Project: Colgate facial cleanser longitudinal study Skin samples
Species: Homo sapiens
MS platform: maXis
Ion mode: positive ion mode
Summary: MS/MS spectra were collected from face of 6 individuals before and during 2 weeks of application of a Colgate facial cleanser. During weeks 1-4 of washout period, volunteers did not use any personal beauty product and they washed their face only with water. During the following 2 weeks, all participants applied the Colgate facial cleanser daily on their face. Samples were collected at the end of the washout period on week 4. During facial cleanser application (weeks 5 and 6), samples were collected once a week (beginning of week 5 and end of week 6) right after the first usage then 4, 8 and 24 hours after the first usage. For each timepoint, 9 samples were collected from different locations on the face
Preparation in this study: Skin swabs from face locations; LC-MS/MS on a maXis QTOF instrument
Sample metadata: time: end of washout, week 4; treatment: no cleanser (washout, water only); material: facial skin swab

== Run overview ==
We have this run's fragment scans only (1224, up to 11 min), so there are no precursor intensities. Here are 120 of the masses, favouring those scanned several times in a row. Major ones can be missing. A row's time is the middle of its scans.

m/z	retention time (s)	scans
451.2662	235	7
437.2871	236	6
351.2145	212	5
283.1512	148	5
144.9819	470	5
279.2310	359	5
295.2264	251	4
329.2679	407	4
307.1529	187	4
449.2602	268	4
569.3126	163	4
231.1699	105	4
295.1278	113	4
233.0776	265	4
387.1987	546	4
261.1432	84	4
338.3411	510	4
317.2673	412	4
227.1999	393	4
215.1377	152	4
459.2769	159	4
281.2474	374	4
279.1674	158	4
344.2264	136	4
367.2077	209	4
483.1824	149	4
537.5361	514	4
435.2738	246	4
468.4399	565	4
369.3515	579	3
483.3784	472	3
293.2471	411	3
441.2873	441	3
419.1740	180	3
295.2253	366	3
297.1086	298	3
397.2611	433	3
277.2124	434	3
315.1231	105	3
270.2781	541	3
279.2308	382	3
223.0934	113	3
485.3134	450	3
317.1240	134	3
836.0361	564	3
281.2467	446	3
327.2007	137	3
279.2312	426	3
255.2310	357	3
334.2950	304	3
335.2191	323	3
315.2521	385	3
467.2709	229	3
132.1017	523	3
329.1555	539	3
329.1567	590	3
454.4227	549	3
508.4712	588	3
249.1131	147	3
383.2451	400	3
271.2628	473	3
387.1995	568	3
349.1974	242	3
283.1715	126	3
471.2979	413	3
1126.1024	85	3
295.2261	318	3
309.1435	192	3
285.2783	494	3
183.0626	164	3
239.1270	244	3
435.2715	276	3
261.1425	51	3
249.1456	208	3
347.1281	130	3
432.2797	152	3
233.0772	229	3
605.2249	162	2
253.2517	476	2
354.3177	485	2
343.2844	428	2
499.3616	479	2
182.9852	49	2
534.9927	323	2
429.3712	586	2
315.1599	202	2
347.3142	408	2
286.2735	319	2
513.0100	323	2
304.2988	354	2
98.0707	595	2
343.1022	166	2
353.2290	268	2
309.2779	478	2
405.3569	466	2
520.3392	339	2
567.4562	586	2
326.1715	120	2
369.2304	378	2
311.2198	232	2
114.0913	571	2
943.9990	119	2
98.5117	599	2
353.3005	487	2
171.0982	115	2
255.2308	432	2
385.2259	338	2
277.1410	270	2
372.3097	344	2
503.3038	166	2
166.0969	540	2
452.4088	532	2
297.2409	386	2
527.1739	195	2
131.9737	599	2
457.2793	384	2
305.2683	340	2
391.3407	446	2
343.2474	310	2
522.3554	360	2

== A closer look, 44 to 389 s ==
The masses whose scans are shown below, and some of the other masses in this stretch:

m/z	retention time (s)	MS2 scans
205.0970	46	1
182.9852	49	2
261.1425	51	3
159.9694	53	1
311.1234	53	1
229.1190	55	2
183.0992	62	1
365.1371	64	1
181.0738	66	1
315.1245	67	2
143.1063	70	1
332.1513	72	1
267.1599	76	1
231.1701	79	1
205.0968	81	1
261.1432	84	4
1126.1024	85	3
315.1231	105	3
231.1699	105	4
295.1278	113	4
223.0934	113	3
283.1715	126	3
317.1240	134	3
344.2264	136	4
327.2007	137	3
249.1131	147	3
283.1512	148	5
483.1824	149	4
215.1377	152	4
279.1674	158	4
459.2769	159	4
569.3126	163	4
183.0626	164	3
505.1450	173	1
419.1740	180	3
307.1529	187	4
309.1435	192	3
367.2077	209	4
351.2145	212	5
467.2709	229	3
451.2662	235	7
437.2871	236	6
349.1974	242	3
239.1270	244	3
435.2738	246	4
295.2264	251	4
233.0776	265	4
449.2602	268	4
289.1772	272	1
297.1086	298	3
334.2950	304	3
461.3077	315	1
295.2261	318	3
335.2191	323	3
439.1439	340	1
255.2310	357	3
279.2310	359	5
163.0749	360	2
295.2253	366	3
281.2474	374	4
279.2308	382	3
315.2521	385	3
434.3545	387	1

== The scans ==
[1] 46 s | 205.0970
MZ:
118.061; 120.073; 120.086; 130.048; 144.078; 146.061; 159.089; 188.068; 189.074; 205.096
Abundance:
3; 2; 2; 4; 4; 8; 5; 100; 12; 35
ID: The ion is C11H13N2O2+. A better scan would help confirm this.

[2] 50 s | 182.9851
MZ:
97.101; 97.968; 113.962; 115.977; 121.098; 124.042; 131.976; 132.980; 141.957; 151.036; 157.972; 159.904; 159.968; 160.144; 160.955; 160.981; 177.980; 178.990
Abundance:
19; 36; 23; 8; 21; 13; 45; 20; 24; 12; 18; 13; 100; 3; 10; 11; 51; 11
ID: Likely inorganic or metal-containing ion.

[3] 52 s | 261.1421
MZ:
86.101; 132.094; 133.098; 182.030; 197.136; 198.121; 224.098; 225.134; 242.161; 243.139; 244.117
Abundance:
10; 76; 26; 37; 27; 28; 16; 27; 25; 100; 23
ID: The ion is C11H21N2O5+. A better scan would help confirm this.

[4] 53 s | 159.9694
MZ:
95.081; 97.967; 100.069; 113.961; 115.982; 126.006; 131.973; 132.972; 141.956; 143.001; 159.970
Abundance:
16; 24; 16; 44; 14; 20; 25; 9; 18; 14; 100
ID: Ion formula probably C4H2NO4S+. A better scan would help confirm this.

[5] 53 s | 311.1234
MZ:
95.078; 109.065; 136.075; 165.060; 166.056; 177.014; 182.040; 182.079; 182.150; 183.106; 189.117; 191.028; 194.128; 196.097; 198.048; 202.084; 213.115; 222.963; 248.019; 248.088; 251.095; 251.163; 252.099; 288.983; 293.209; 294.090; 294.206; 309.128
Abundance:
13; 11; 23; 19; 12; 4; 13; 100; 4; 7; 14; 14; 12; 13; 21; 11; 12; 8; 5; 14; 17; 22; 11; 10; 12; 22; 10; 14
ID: Low-mass fragments fit 109.065 C7H9O+. No formula scored well. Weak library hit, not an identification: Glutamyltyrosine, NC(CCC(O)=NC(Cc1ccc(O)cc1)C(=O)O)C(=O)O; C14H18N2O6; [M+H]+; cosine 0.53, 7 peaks.

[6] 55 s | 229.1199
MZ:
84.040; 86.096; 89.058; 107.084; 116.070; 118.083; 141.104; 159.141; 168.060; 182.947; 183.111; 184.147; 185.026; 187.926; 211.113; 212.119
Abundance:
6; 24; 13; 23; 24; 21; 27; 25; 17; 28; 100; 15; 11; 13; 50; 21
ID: Low-mass fragments fit 86.096 C5H12N+. No formula scored well. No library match.

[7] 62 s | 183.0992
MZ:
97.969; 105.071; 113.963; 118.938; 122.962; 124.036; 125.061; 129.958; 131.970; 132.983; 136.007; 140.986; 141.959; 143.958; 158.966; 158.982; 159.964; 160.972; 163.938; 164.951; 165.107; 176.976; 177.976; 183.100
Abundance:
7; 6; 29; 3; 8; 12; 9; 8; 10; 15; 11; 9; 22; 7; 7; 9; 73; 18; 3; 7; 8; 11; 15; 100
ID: Likely inorganic or metal-containing ion. A better scan would help confirm this.

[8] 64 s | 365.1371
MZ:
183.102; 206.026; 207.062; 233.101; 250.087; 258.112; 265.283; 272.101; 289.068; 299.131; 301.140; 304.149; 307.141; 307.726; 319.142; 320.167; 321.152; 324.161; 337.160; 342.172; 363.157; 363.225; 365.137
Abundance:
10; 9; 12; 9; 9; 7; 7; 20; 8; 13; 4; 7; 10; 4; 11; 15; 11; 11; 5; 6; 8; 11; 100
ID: Ion formula probably C20H22NaO5+. Another ion of the same compound would help confirm this.

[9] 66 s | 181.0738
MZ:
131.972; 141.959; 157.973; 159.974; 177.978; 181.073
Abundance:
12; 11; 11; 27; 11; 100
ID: Likely inorganic or metal-containing ion. A better scan would help confirm this.

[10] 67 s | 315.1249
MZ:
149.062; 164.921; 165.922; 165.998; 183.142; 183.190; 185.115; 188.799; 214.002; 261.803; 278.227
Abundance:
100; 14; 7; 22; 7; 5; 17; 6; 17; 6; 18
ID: Ion formula probably C18H19O5+. A better scan would help confirm this. Some main peaks are unassigned, so the spectrum may be mixed.

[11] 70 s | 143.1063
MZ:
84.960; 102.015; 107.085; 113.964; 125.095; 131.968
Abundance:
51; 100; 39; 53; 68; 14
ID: Precursor loses H2O to 125.095, 2 H2O to 107.085. No formula scored well. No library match.

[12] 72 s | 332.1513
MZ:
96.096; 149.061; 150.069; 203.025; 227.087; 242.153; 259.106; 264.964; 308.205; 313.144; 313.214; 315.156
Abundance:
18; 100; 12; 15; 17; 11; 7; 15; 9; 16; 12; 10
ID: The ion is C18H22NO5+. A better scan would help confirm this.

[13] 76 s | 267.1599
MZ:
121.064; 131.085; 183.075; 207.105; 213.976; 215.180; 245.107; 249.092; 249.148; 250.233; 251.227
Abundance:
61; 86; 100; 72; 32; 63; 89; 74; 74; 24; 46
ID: Precursor loses H2O to 249.148. Low-mass fragments fit 131.085 C10H11+. No formula scored well. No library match.

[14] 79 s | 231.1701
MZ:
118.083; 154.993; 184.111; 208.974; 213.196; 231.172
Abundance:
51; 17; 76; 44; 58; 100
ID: Ion formula probably C11H23N2O3+. A better scan would help confirm this.

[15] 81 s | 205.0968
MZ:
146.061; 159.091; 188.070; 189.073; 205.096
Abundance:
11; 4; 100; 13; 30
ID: Likely Tryptophan, NC(Cc1c[nH]c2ccccc12)C(=O)O (C11H12N2O2, [M+H]+). Class: Indoles and derivatives.
Peak formulas, by exact mass: 188.070 C11H10NO2+ (loss of NH3); 205.096 C11H13N2O2+ (precursor)
Chance of each structure for C11H12N2O2 [M+H]+: Tryptophan, NC(Cc1c[nH]c2ccccc12)C(=O)O (0.78); other (0.22)

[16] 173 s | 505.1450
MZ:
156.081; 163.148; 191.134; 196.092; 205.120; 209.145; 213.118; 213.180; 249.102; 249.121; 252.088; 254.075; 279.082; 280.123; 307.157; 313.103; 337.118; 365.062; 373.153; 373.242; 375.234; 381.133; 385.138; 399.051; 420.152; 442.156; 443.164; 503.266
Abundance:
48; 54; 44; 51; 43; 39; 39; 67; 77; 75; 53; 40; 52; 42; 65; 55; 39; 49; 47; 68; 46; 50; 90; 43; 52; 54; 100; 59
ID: Low-mass fragments fit 163.148 C12H19+, 156.081 C11H10N+. No formula scored well. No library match.

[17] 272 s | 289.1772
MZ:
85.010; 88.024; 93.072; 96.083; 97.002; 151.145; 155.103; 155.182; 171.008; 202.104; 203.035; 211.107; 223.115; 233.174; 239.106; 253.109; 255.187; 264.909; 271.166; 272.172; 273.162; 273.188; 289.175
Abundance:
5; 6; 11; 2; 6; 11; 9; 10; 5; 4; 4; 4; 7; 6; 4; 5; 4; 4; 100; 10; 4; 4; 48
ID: Ion formula probably C18H25O3+. The call may need more than this one scan.
Peak formulas, by exact mass: 271.166 C18H23O2+ (loss of H2O)

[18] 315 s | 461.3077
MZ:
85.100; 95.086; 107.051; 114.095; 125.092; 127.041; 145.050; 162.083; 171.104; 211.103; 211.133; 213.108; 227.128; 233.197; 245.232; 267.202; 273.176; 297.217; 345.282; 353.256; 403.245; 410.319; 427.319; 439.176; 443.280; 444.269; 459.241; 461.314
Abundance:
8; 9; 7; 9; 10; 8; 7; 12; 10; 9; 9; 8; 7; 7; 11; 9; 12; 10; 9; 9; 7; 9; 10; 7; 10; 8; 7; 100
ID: Precursor loses H2S to 427.319. Low-mass fragments fit 95.086 C7H11+, 85.100 C6H13+. No formula scored well. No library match.

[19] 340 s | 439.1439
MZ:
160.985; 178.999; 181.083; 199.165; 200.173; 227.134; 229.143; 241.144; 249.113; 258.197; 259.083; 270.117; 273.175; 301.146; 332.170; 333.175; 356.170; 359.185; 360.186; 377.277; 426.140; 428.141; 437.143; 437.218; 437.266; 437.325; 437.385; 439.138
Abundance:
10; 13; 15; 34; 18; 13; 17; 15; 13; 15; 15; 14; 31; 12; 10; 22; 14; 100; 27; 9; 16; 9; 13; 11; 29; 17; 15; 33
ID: Precursor loses SO3 to 359.185, C6H12O6 to 259.083. No formula scored well. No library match.

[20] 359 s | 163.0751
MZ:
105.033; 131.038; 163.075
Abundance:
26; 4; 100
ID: Ion formula probably C10H11O2+.
Peak formulas, by exact mass: 105.033 C7H5O+ (loss of C3H6O); 163.075 C10H11O2+ (precursor)
Chance of each structure for C10H10O2 [M+H]+: Benzoylacetone, CC(=O)CC(=O)c1ccccc1 (0.09); Allyl benzoate, C=CCOC(=O)c1ccccc1 (0.09); other (0.82)

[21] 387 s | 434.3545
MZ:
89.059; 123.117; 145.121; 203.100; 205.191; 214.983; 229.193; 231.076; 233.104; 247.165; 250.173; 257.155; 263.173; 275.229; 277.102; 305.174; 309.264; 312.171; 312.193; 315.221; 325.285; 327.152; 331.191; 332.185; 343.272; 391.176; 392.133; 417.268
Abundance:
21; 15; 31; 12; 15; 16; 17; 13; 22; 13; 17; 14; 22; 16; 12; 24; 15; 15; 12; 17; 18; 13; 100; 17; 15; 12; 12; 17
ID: Low-mass fragments fit 123.117 C9H15+, 89.059 C4H9O2+. No formula scored well. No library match.

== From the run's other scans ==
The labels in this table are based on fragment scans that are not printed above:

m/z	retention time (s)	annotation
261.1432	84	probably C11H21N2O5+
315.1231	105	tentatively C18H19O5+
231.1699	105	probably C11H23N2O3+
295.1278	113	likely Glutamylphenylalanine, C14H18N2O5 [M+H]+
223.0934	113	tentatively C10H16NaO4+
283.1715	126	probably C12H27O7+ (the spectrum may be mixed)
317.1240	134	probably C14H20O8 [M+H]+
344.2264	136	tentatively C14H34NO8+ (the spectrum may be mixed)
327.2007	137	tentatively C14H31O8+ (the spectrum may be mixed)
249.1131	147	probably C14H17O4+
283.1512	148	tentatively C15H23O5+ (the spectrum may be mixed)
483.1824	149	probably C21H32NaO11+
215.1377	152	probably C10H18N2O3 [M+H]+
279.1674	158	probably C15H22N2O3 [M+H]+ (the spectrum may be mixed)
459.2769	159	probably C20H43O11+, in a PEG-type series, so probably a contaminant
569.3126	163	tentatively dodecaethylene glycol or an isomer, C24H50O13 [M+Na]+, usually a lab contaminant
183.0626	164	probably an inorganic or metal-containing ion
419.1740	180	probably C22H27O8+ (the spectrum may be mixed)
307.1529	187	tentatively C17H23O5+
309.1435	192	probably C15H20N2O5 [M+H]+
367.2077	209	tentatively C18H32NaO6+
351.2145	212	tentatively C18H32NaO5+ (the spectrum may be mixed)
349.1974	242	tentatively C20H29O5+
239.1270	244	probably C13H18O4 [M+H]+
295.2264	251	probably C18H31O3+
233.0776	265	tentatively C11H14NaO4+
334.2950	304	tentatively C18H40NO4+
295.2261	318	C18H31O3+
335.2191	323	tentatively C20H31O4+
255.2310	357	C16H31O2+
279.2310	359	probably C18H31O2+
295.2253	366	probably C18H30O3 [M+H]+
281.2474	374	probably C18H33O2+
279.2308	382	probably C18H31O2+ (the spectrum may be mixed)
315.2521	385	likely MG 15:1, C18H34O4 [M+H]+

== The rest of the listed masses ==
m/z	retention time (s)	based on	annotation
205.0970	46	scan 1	probably C11H13N2O2+
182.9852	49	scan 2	probably an inorganic or metal-containing ion
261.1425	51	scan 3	probably C11H21N2O5+
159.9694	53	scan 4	tentatively C4H2NO4S+
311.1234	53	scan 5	unknown
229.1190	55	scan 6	unknown
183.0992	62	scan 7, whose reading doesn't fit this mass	unknown
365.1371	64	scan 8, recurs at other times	tentatively C20H22NaO5+ (perhaps background, or a peak's tail)
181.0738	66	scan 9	probably an inorganic or metal-containing ion
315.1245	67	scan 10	tentatively C18H19O5+ (the spectrum may be mixed)
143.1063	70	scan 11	unknown
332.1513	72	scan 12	probably C18H22NO5+
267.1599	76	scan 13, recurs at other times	unknown (perhaps background, or a peak's tail)
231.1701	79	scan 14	tentatively C11H23N2O3+
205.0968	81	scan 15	likely Tryptophan, C11H12N2O2 [M+H]+
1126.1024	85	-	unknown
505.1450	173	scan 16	unknown
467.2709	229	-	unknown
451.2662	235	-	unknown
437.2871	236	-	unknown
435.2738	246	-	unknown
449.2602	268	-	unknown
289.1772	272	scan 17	tentatively C18H25O3+
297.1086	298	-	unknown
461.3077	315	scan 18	unknown
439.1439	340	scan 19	unknown
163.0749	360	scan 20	tentatively C10H11O2+
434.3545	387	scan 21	unknown